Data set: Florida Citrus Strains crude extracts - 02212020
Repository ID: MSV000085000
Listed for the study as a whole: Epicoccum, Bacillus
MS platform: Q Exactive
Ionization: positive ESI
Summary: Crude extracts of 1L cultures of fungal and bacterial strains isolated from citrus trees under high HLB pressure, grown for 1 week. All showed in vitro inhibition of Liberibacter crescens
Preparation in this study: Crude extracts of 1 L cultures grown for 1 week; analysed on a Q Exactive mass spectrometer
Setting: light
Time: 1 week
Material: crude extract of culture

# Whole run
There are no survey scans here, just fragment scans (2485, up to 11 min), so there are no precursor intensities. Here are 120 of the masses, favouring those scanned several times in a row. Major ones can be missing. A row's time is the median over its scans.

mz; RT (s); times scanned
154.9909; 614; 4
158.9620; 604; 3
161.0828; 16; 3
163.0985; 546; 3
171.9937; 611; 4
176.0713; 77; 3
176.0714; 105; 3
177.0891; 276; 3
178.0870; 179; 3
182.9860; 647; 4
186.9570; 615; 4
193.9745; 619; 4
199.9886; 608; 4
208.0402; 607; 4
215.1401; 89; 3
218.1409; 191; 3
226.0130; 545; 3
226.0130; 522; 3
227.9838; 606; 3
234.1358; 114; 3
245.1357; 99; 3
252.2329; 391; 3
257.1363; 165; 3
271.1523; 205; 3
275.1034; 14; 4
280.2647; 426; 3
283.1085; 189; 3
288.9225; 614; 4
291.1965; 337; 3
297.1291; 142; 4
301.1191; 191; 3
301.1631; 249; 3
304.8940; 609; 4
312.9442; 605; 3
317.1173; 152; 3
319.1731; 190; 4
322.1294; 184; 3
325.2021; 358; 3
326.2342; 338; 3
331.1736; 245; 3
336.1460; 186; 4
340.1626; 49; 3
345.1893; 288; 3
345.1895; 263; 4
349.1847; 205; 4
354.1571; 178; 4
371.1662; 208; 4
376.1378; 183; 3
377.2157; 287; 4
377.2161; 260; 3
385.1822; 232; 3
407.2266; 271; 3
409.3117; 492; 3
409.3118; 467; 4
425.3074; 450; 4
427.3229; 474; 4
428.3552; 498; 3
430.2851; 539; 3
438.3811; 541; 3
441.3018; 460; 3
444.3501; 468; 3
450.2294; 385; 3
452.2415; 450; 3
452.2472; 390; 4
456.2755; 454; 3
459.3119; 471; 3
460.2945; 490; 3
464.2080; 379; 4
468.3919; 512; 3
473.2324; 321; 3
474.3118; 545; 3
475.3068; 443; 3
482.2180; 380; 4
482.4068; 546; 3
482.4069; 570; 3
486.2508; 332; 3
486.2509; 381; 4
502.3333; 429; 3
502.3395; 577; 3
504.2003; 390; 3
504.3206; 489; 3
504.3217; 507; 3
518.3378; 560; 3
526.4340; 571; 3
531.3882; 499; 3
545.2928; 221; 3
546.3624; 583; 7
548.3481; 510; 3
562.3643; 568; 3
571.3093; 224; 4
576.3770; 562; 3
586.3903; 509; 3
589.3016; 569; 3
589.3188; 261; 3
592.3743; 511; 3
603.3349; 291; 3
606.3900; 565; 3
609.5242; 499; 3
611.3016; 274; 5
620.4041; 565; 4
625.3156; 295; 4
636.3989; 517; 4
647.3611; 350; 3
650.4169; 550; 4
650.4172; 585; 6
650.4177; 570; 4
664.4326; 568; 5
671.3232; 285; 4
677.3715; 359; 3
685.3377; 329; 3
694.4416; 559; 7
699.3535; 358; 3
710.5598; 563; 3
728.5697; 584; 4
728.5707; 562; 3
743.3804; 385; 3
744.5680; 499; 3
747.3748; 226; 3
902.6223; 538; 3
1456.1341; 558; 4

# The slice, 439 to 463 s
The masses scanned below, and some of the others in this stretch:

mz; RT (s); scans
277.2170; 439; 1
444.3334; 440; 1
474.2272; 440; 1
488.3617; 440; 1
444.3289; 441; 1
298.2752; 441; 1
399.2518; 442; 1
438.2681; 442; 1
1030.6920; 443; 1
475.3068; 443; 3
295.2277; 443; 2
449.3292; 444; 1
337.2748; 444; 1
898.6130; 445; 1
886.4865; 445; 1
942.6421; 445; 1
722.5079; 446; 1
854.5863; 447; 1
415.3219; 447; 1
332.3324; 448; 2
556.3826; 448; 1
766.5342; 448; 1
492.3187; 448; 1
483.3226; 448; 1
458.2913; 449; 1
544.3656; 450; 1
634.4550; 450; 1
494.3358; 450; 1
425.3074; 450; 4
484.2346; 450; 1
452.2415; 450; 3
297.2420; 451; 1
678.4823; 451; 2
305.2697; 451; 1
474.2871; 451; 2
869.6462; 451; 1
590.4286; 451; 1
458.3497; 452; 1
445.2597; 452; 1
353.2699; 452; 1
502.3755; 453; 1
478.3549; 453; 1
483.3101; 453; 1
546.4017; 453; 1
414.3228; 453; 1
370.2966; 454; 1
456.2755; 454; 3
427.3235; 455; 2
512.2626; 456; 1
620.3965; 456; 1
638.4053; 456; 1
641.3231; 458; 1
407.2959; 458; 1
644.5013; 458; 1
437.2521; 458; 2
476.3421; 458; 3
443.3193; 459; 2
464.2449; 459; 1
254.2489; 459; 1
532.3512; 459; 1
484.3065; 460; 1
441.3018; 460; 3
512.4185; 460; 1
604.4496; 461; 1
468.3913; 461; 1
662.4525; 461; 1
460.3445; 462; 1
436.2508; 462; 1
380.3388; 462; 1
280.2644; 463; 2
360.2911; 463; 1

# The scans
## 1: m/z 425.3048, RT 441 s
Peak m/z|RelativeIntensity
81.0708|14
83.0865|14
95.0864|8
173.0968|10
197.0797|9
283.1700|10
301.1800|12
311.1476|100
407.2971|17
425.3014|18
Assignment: Ion formula probably C28H41O3+. This scan alone may not settle the call.

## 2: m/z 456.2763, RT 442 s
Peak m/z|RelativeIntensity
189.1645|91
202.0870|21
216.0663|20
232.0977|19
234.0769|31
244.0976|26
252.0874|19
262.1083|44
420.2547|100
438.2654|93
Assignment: Ion formula C27H38NO5+; adduct and structure open. Estimated probability 1.00.
Peak assignments: m/z 189.1645 C14H21+; m/z 202.0870 C12H12NO2+; m/z 216.0663 C12H10NO3+; m/z 232.0977 C13H14NO3+; m/z 234.0769 C12H12NO4+; m/z 244.0976 C14H14NO3+; m/z 252.0874 C12H14NO5+; m/z 262.1083 C14H16NO4+ (loss of C13H22O); m/z 420.2547 C27H34NO3+ (loss of 2 H2O); m/z 438.2654 C27H36NO4+ (loss of H2O)

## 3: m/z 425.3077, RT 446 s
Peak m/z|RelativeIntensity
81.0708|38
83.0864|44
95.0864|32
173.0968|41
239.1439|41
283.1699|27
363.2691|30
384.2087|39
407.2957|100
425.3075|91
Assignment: Ion formula probably C28H41O3+. Estimated probability 0.83.
Peak assignments: m/z 81.0708 C6H9+; m/z 83.0864 C6H11+; m/z 95.0864 C7H11+; m/z 173.0968 C12H13O+; m/z 239.1439 C17H19O+ (loss of C11H22O2); m/z 283.1699 C19H23O2+ (loss of C9H18O); m/z 363.2691 C26H35O+ (loss of C2H6O2); m/z 407.2957 C28H39O2+ (loss of H2O); m/z 425.3075 precursor

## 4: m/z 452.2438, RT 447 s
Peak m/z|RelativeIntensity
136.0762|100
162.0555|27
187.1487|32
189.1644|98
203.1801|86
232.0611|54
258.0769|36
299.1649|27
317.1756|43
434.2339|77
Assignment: Ion formula C27H34NO5+; adduct and structure open. Estimated probability 0.97.
Peak assignments: m/z 136.0762 C8H10NO+; m/z 162.0555 C9H8NO2+; m/z 187.1487 C14H19+; m/z 189.1644 C14H21+; m/z 203.1801 C15H23+; m/z 232.0611 C12H10NO4+; m/z 258.0769 C14H12NO4+ (loss of C13H22O); m/z 299.1649 C19H23O3+ (loss of C8H11NO2); m/z 317.1756 C19H25O4+ (loss of C8H9NO); m/z 434.2339 C27H32NO4+ (loss of H2O)

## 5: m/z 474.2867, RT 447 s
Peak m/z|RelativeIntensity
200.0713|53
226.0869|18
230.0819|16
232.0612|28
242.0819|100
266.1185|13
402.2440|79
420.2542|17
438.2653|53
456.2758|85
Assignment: Ion formula C27H40NO6+; adduct and structure open. Estimated probability 1.00. Class: Prenol lipids.
Peak assignments: m/z 200.0713 C12H10NO2+; m/z 226.0869 C14H12NO2+; m/z 230.0819 C13H12NO3+; m/z 232.0612 C12H10NO4+; m/z 242.0819 C14H12NO3+; m/z 402.2440 C27H32NO2+; m/z 420.2542 C27H34NO3+ (loss of 3 H2O); m/z 438.2653 C27H36NO4+ (loss of 2 H2O); m/z 456.2758 C27H38NO5+ (loss of H2O)

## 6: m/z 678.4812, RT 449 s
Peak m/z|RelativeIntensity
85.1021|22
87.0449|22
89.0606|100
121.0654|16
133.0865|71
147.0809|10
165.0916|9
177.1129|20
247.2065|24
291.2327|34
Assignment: [M+NH4]+ of C35H64O11; a weak lead is CCCCCCCCCc1ccc(OCCOCCOCCOCCOCCOCCOCCOCCOCCOCCO)cc1 or something close to it. Estimated probability 0.52. Class: Phenol ethers.
Chance of each structure for C35H64O11 [M+NH4]+: CCCCCCCCCc1ccc(OCCOCCOCCOCCOCCOCCOCCOCCOCCOCCO)cc1 18%; CCCCCCC(C)(C)c1ccc(OCCOCCOCCOCCOCCOCCOCCOCCOCCOCCO)cc1 14%; CC(C)CC(C)CC(C)c1ccc(OCCOCCOCCOCCOCCOCCOCCOCCOCCOCCO)cc1 6%; none of these 62%
Peak assignments: m/z 85.1021 C6H13+; m/z 87.0449 C4H7O2+; m/z 89.0606 C4H9O2+; m/z 121.0654 C8H9O+; m/z 133.0865 C6H13O3+; m/z 147.0809 C10H11O+; m/z 165.0916 C10H13O2+; m/z 177.1129 C8H17O4+; m/z 247.2065 C17H27O+; m/z 291.2327 C19H31O2+

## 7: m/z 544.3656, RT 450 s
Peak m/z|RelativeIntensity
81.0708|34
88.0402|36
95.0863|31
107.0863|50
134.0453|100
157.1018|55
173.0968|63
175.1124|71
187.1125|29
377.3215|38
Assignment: Ion C32H50NO6+, likely [M+H]+ of C32H49NO6; structure open. Estimated probability 0.90.
Peak assignments: m/z 81.0708 C6H9+; m/z 88.0402 C3H6NO2+; m/z 95.0863 C7H11+; m/z 107.0863 C8H11+; m/z 134.0453 C4H8NO4+; m/z 157.1018 C12H13+; m/z 173.0968 C12H13O+; m/z 175.1124 C12H15O+; m/z 187.1125 C13H15O+; m/z 377.3215 C28H41+ (loss of C4H9NO6)

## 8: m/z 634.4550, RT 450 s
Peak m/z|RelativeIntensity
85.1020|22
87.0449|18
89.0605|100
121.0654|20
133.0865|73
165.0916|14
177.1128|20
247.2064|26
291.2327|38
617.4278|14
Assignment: [M+NH4]+, C33H60O10, CCCCCCCCCc1ccc(OCCOCCOCCOCCOCCOCCOCCOCCOCCO)cc1, Nonoxynol-9 [level 2]. Belongs to Phenol ethers.
Peak assignments: m/z 85.1020 C6H13+; m/z 87.0449 C4H7O2+; m/z 89.0605 C4H9O2+; m/z 121.0654 C8H9O+; m/z 133.0865 C6H13O3+; m/z 165.0916 C10H13O2+; m/z 177.1128 C8H17O4+; m/z 247.2064 C17H27O+; m/z 291.2327 C19H31O2+; m/z 617.4278 C33H61O10+ (loss of NH3)

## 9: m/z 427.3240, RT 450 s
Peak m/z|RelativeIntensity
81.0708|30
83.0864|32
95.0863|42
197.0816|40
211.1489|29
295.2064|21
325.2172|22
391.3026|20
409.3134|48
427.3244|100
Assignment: Mass differences fit H2O to 409.3134, 2 H2O to 391.3026. By mass alone: 95.0863 C7H11+, 83.0864 C6H11+, 81.0708 C6H9+. No formula scored well. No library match.

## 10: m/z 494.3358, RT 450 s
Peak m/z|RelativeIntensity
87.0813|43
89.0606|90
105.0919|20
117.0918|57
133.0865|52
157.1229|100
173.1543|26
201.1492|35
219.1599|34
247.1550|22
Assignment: By mass alone: 157.1229 C9H17O2+, 133.0865 C6H13O3+, 117.0918 C6H13O2+, 105.0919 C5H13O2+, 89.0606 C4H9O2+, 87.0813 C5H11O+. Often a marker: 133.0865 (polyethylene glycol unit), 89.0606 (polyethylene glycol unit); isomers are possible. Formula candidates: C24H48NO9+ 0.16. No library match.

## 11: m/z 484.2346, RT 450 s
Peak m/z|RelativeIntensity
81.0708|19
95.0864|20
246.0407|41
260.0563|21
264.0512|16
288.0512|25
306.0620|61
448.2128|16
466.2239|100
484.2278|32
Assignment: Ion formula C27H34NO7+; adduct and structure open. Estimated probability 0.94.
Peak assignments: m/z 81.0708 C6H9+; m/z 95.0864 C7H11+; m/z 246.0407 C12H8NO5+; m/z 260.0563 C13H10NO5+; m/z 264.0512 C12H10NO6+; m/z 288.0512 C14H10NO6+ (loss of C13H24O); m/z 306.0620 C14H12NO7+ (loss of C13H22); m/z 448.2128 C27H30NO5+ (loss of 2 H2O); m/z 466.2239 C27H32NO6+ (loss of H2O)

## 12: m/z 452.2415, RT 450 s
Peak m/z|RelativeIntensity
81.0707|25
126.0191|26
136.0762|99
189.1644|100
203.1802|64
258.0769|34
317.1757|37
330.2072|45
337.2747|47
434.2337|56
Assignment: Formula candidates: C20H39NO8P+ 0.77. If right, neutral C20H38NO8P, [M+H]+. If C20H39NO8P+: assigned ions: 434.2337 C20H37NO7P+, 330.2072 C13H33NO6P+, 317.1757 C19H25O4+, 203.1802 C15H23+, 189.1644 C14H21+, 136.0762 C8H10NO+, 126.0191 C5H4NO3+, 81.0707 C6H9+. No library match.

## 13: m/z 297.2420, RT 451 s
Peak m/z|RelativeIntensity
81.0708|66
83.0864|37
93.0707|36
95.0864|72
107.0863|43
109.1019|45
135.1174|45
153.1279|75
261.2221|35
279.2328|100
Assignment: Ion formula C18H33O3+; adduct and structure open. Estimated probability 1.00.
Peak assignments: m/z 81.0708 C6H9+; m/z 83.0864 C6H11+; m/z 93.0707 C7H9+; m/z 95.0864 C7H11+; m/z 107.0863 C8H11+ (loss of C10H22O3); m/z 109.1019 C8H13+ (loss of C10H20O3); m/z 135.1174 C10H15+ (loss of C8H18O3); m/z 153.1279 C10H17O+ (loss of C8H16O2); m/z 261.2221 C18H29O+ (loss of 2 H2O); m/z 279.2328 C18H31O2+ (loss of H2O)

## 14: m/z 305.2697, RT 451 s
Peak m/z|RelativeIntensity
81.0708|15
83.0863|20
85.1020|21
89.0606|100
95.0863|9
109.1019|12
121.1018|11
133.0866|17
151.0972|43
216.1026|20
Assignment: [M+H]+ of C17H36O4; a weak lead is 2-[2-(2-undecoxyethoxy)ethoxy]ethanol, CCCCCCCCCCCOCCOCCOCCO or something close to it. Estimated probability 0.64. Class: Organooxygen compounds.
Peak assignments: m/z 81.0708 C6H9+; m/z 83.0863 C6H11+; m/z 85.1020 C6H13+; m/z 95.0863 C7H11+; m/z 109.1019 C8H13+; m/z 121.1018 C9H13+; m/z 151.0972 C6H15O4+ (loss of C11H22)

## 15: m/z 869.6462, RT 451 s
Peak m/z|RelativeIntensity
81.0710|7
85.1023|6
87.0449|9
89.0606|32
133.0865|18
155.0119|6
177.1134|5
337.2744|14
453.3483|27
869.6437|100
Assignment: By mass alone: 133.0865 C6H13O3+, 89.0606 C4H9O2+, 87.0449 C4H7O2+, 85.1023 C6H13+, 81.0710 C6H9+. Often a marker: 133.0865 (polyethylene glycol unit), 89.0606 (polyethylene glycol unit); isomers are possible. No formula scored well. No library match.

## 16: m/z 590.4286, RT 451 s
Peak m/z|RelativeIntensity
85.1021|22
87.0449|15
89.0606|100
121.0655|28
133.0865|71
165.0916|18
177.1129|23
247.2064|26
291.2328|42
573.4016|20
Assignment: [M+NH4]+ of C31H56O9; a weak lead is CCCCCCCCCc1ccc(OCCOCCOCCOCCOCCOCCOCCOCCO)cc1 or something close to it. Estimated probability 0.52. Class: Phenol ethers.
Chance of each structure for C31H56O9 [M+NH4]+: CCCCCCCCCc1ccc(OCCOCCOCCOCCOCCOCCOCCOCCO)cc1 30%; CCCCCCC(C)(C)c1ccc(OCCOCCOCCOCCOCCOCCOCCOCCO)cc1 20%; none of these 50%
Peak assignments: m/z 85.1021 C6H13+; m/z 87.0449 C4H7O2+; m/z 121.0655 C8H9O+; m/z 165.0916 C10H13O2+; m/z 247.2064 C17H27O+; m/z 291.2328 C19H31O2+; m/z 573.4016 C31H57O9+ (loss of NH3)

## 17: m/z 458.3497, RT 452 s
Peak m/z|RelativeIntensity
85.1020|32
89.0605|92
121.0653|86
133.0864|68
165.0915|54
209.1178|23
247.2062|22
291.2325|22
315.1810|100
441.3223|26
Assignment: Ion C25H48NO6+, likely [M+NH4]+ of C25H44O6; structure open. Estimated probability 1.00. Class: Benzene and substituted derivatives.
Chance of each structure for C25H44O6 [M+NH4]+: CCCCCCC(C)(C)c1ccc(OCCOCCOCCOCCOCCO)cc1 28%; CCCCCCCCCc1ccc(OCCOCCOCCOCCOCCO)cc1 14%; none of these 58%
Peak assignments: m/z 85.1020 C6H13+; m/z 121.0653 C8H9O+; m/z 165.0915 C10H13O2+; m/z 209.1178 C12H17O3+; m/z 247.2062 C17H27O+; m/z 315.1810 C16H27O6+ (loss of C9H21N); m/z 441.3223 C25H45O6+ (loss of NH3)

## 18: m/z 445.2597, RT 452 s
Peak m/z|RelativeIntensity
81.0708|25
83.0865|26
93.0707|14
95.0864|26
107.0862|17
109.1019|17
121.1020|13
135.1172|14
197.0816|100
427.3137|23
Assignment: Ion formula probably C26H37O6+. Estimated probability 0.60.
Peak assignments: m/z 81.0708 C6H9+; m/z 83.0865 C6H11+; m/z 93.0707 C7H9+; m/z 95.0864 C7H11+; m/z 107.0862 C8H11+; m/z 109.1019 C8H13+; m/z 121.1020 C9H13+; m/z 135.1172 C10H15+; m/z 197.0816 C10H13O4+

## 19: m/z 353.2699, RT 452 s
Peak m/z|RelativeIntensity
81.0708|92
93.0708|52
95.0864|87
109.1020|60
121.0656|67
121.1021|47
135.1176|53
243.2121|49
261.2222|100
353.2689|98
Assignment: Tentatively the lipid MG 18:3 (C21H36O4, [M+H]+). Estimated probability 0.55.
Peak assignments: m/z 81.0708 C6H9+; m/z 93.0708 C7H9+; m/z 95.0864 C7H11+; m/z 109.1020 C8H13+; m/z 121.0656 C8H9O+; m/z 121.1021 C9H13+; m/z 135.1176 C10H15+; m/z 243.2121 C18H27+; m/z 261.2222 C18H29O+ (loss of C3H8O3); m/z 353.2689 precursor

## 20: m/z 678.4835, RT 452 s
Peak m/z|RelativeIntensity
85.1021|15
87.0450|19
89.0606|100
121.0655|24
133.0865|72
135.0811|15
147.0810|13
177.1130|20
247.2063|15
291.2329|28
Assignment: [M+NH4]+ of C35H64O11; a weak lead is CCCCCCCCCc1ccc(OCCOCCOCCOCCOCCOCCOCCOCCOCCOCCO)cc1 or something close to it. Estimated probability 0.52. Class: Phenol ethers.
Chance of each structure for C35H64O11 [M+NH4]+: CCCCCCCCCc1ccc(OCCOCCOCCOCCOCCOCCOCCOCCOCCOCCO)cc1 18%; CCCCCCC(C)(C)c1ccc(OCCOCCOCCOCCOCCOCCOCCOCCOCCOCCO)cc1 14%; CC(C)CC(C)CC(C)c1ccc(OCCOCCOCCOCCOCCOCCOCCOCCOCCOCCO)cc1 6%; none of these 62%
Peak assignments: m/z 85.1021 C6H13+; m/z 87.0450 C4H7O2+; m/z 89.0606 C4H9O2+; m/z 121.0655 C8H9O+; m/z 133.0865 C6H13O3+; m/z 135.0811 C9H11O+; m/z 147.0810 C10H11O+; m/z 177.1130 C8H17O4+; m/z 247.2063 C17H27O+; m/z 291.2329 C19H31O2+

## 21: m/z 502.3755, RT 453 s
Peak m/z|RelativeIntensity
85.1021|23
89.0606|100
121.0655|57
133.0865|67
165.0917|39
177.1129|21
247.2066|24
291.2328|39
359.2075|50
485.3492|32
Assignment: Ion C27H52NO7+, likely [M+NH4]+ of C27H48O7; structure open. Estimated probability 1.00. Class: Benzene and substituted derivatives.
Chance of each structure for C27H48O7 [M+NH4]+: CCCCCCC(C)(C)c1ccc(OCCOCCOCCOCCOCCOCCO)cc1 21%; CCCCCCCCCc1ccc(OCCOCCOCCOCCOCCOCCO)cc1 14%; none of these 65%
Peak assignments: m/z 85.1021 C6H13+; m/z 121.0655 C8H9O+; m/z 165.0917 C10H13O2+; m/z 247.2066 C17H27O+; m/z 359.2075 C18H31O7+ (loss of C9H21N); m/z 485.3492 C27H49O7+ (loss of NH3)

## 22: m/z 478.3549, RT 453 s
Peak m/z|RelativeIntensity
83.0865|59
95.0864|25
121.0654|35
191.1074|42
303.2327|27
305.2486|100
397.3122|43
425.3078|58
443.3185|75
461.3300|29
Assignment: Ion formula C28H48NO5+; adduct and structure open. Estimated probability 1.00.
Peak assignments: m/z 83.0865 C6H11+; m/z 95.0864 C7H11+; m/z 121.0654 C8H9O+; m/z 191.1074 C12H15O2+; m/z 303.2327 C20H31O2+ (loss of C8H17NO3); m/z 305.2486 C20H33O2+ (loss of C8H15NO3); m/z 397.3122 C27H41O2+; m/z 425.3078 C28H41O3+ (loss of 2 H2O + NH3); m/z 443.3185 C28H43O4+ (loss of H2O + NH3); m/z 461.3300 C28H45O5+ (loss of NH3)

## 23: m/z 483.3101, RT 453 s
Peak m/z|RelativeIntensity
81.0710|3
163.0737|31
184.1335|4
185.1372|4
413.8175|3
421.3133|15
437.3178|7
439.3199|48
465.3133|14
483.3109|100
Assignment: Ion C28H44NaO5+, likely [M+Na]+ of C28H44O5; structure open. Another ion of the same compound would help confirm this. Estimated probability 0.92.
Peak assignments: m/z 81.0710 C6H9+; m/z 163.0737 C8H12NaO2+; m/z 439.3199 C27H44NaO3+ (loss of CO2); m/z 483.3109 precursor

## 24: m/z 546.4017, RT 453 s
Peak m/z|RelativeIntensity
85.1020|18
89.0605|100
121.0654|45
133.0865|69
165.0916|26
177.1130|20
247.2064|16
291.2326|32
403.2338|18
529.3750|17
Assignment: [M+NH4]+ of C29H52O8; a weak lead is CCCCCCCCCc1ccc(OCCOCCOCCOCCOCCOCCOCCO)cc1 or something close to it. Estimated probability 0.52. Class: Benzene and substituted derivatives.
Chance of each structure for C29H52O8 [M+NH4]+: CCCCCCCCCc1ccc(OCCOCCOCCOCCOCCOCCOCCO)cc1 22%; CCCCCCC(C)(C)c1ccc(OCCOCCOCCOCCOCCOCCOCCO)cc1 18%; none of these 60%
Peak assignments: m/z 85.1020 C6H13+; m/z 121.0654 C8H9O+; m/z 165.0916 C10H13O2+; m/z 247.2064 C17H27O+; m/z 291.2326 C19H31O2+; m/z 403.2338 C20H35O8+ (loss of C9H21N); m/z 529.3750 C29H53O8+ (loss of NH3)

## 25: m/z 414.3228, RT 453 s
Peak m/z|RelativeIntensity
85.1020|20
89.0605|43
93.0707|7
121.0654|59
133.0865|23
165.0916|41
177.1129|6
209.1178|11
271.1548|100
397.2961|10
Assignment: Ion C23H44NO5+, likely [M+NH4]+ of C23H40O5; structure open. Estimated probability 1.00.
Peak assignments: m/z 85.1020 C6H13+; m/z 93.0707 C7H9+; m/z 121.0654 C8H9O+; m/z 165.0916 C10H13O2+; m/z 209.1178 C12H17O3+; m/z 271.1548 C14H23O5+ (loss of C9H21N); m/z 397.2961 C23H41O5+ (loss of NH3)

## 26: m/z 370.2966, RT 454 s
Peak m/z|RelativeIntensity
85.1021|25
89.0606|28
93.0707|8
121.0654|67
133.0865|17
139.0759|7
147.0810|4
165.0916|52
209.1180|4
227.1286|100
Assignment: Ion C21H40NO4+, likely [M+NH4]+ of C21H36O4; structure open. Estimated probability 0.99. Class: Phenol ethers.
Chance of each structure for C21H36O4 [M+NH4]+: CCCCCCC(C)(C)c1ccc(OCCOCCOCCO)cc1 29%; none of these 71%
Peak assignments: m/z 85.1021 C6H13+; m/z 93.0707 C7H9+; m/z 121.0654 C8H9O+; m/z 139.0759 C8H11O2+; m/z 165.0916 C10H13O2+; m/z 227.1286 C12H19O4+ (loss of C9H21N)

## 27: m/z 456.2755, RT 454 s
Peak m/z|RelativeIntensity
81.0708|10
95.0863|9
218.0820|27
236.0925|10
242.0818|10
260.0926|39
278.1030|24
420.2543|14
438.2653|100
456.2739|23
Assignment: Ion formula C27H38NO5+; adduct and structure open. Another ion of the same compound would help confirm this. Estimated probability 0.90.
Peak assignments: m/z 81.0708 C6H9+; m/z 95.0863 C7H11+; m/z 218.0820 C12H12NO3+; m/z 236.0925 C12H14NO4+; m/z 242.0818 C14H12NO3+; m/z 260.0926 C14H14NO4+ (loss of C13H24O); m/z 278.1030 C14H16NO5+ (loss of C13H22); m/z 420.2543 C27H34NO3+ (loss of 2 H2O); m/z 438.2653 C27H36NO4+ (loss of H2O); m/z 456.2739 precursor

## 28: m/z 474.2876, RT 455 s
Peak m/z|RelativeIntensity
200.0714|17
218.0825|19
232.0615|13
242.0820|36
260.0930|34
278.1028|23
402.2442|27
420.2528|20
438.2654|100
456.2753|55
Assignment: Ion formula C27H40NO6+; adduct and structure open. Estimated probability 1.00. Class: Prenol lipids.
Peak assignments: m/z 200.0714 C12H10NO2+; m/z 218.0825 C12H12NO3+; m/z 232.0615 C12H10NO4+; m/z 242.0820 C14H12NO3+; m/z 260.0930 C14H14NO4+; m/z 278.1028 C14H16NO5+ (loss of C13H24O); m/z 402.2442 C27H32NO2+; m/z 420.2528 C24H36O6+•; m/z 438.2654 C27H36NO4+ (loss of 2 H2O); m/z 456.2753 C27H38NO5+ (loss of H2O)

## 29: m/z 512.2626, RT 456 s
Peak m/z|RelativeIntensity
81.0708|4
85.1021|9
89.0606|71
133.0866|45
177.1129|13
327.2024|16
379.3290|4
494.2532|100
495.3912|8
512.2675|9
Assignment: Ion C27H39NNaO7+, likely [M+Na]+ of C27H39NO7; structure open. Another ion of the same compound would help confirm this. Estimated probability 0.89.
Peak assignments: m/z 85.1021 C6H13+; m/z 494.2532 C27H37NNaO6+ (loss of H2O); m/z 512.2675 precursor

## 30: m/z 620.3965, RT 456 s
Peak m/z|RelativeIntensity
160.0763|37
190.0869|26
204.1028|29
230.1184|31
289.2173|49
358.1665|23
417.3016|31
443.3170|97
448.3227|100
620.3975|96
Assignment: Formula candidates: C38H54NO6+ 0.89. If C38H54NO6+: assigned ions: 448.3227 C30H42NO2+, 443.3170 C28H43O4+, 417.3016 C26H41O4+, 358.1665 C20H24NO5+, 289.2173 C19H29O2+, 230.1184 C14H16NO2+, 204.1028 C12H14NO2+, 190.0869 C11H12NO2+, 160.0763 C10H10NO+. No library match.

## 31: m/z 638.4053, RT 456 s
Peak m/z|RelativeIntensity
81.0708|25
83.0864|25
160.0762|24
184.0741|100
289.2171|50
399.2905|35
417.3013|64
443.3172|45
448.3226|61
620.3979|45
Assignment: Formula candidates: C31H61NO10P+ 0.71; C38H56NO7+ 0.29. If right, neutral C31H60NO10P, [M+H]+. If C31H61NO10P+: assigned ions: 620.3979 C31H59NO9P+, 448.3226 C23H47NO5P+, 399.2905 C19H44O6P+, 289.2171 C19H29O2+, 184.0741 C5H15NO4P+, 160.0762 C10H10NO+, 83.0864 C6H11+, 81.0708 C6H9+. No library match.

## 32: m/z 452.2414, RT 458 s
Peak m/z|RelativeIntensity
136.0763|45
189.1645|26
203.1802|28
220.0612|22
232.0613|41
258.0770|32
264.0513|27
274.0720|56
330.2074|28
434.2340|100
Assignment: By mass alone: 136.0763 C8H10NO+. Often a marker: 136.0763 (tyrosine immonium); isomers are possible. Formula candidates: C25H35NNaO5+ 0.16. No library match.

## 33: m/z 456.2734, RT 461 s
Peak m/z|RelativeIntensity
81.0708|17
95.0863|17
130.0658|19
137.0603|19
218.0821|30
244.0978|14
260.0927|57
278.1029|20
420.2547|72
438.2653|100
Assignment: By mass alone: 130.0658 C9H8N+, 95.0863 C7H11+, 81.0708 C6H9+. Often a marker: 130.0658 (indole methylene); isomers are possible. Formula candidates: C25H39NNaO5+ 0.23. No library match.

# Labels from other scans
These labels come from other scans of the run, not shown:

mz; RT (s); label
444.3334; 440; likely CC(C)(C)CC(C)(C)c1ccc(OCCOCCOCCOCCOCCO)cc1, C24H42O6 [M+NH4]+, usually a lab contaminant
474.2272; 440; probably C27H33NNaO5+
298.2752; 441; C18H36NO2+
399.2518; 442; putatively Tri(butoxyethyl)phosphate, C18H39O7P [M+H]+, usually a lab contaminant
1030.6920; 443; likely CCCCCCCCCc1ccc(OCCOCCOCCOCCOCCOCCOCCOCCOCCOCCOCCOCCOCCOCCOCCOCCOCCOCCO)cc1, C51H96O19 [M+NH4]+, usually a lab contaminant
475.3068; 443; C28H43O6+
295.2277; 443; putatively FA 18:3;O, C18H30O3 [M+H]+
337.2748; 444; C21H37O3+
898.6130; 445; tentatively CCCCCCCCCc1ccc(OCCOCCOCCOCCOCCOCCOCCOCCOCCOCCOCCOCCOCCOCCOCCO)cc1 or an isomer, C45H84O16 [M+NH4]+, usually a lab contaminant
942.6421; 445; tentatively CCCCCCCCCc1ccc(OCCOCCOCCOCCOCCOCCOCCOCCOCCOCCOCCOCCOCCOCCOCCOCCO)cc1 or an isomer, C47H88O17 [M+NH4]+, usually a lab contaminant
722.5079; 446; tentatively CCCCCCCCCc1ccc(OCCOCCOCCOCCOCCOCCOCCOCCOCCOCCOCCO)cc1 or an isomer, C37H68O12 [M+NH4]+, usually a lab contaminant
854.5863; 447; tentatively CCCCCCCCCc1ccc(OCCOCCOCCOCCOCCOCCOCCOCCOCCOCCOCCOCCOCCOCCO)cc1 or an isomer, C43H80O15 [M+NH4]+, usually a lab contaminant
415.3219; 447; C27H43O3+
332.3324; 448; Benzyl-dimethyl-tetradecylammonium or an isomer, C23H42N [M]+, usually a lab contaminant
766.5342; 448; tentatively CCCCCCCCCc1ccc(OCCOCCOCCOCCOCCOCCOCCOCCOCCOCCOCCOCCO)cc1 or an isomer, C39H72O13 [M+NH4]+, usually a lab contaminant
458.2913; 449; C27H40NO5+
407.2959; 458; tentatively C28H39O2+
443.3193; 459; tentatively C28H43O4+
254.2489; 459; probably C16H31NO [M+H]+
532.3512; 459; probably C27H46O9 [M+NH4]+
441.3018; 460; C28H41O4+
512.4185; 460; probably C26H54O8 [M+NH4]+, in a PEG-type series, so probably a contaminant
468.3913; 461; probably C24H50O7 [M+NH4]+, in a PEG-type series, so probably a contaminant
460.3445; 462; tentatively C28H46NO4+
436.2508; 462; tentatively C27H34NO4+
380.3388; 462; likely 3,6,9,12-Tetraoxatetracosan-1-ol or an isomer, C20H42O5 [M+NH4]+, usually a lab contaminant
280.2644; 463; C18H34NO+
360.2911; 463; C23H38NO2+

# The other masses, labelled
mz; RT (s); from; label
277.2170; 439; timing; probably [M+H-H2O]+ of the molecule that gives 295.2277 (putatively FA 18:3;O)
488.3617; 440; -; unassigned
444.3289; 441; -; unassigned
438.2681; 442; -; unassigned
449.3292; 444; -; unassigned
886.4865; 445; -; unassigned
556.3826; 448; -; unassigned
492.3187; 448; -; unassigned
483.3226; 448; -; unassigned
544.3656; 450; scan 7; probably C32H49NO6 [M+H]+
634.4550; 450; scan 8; putatively Nonoxynol-9, C33H60O10 [M+NH4]+, usually a lab contaminant
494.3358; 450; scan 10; unassigned
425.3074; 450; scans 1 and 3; tentatively C28H41O3+
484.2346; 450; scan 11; C27H34NO7+
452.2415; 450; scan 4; C27H34NO5+
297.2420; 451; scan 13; C18H33O3+
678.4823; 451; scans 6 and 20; tentatively CCCCCCCCCc1ccc(OCCOCCOCCOCCOCCOCCOCCOCCOCCOCCO)cc1 or an isomer, C35H64O11 [M+NH4]+, usually a lab contaminant
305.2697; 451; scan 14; tentatively 2-[2-(2-undecoxyethoxy)ethoxy]ethanol or an isomer, C17H36O4 [M+H]+, usually a lab contaminant
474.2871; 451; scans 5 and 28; C27H40NO6+
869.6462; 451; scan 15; unassigned
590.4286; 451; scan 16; tentatively CCCCCCCCCc1ccc(OCCOCCOCCOCCOCCOCCOCCOCCO)cc1 or an isomer, C31H56O9 [M+NH4]+, usually a lab contaminant
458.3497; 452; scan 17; probably C25H44O6 [M+NH4]+, in a PEG-type series, so probably a contaminant
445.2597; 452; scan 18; tentatively C26H37O6+
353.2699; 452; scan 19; tentatively MG 18:3, C21H36O4 [M+H]+
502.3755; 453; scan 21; probably C27H48O7 [M+NH4]+, in a PEG-type series, so probably a contaminant
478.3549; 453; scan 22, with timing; probably [M+NH4]+ of the molecule that gives 483.3101 (C28H44O5)
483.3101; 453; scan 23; probably C28H44O5 [M+Na]+
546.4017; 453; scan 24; tentatively CCCCCCCCCc1ccc(OCCOCCOCCOCCOCCOCCOCCO)cc1 or an isomer, C29H52O8 [M+NH4]+, usually a lab contaminant
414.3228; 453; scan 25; probably C23H40O5 [M+NH4]+, in a PEG-type series, so probably a contaminant
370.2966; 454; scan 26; probably C21H36O4 [M+NH4]+, in a PEG-type series, so probably a contaminant
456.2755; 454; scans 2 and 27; C27H38NO5+
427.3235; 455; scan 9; unassigned
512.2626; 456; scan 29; probably C27H39NO7 [M+Na]+
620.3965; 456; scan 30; unassigned
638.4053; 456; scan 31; unassigned
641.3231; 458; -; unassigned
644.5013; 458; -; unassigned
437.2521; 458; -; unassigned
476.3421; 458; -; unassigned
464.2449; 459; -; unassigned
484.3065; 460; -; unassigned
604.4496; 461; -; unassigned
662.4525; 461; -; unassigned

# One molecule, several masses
- At 443 s, 2 masses probably come from one molecule, putatively FA 18:3;O (C18H30O3): 295.2277 [M+H]+ and 277.2170 [M+H-H2O]+.
- At 453 s, 2 masses probably come from one molecule, C28H44O5: 483.3101 [M+Na]+ and 478.3549 [M+NH4]+.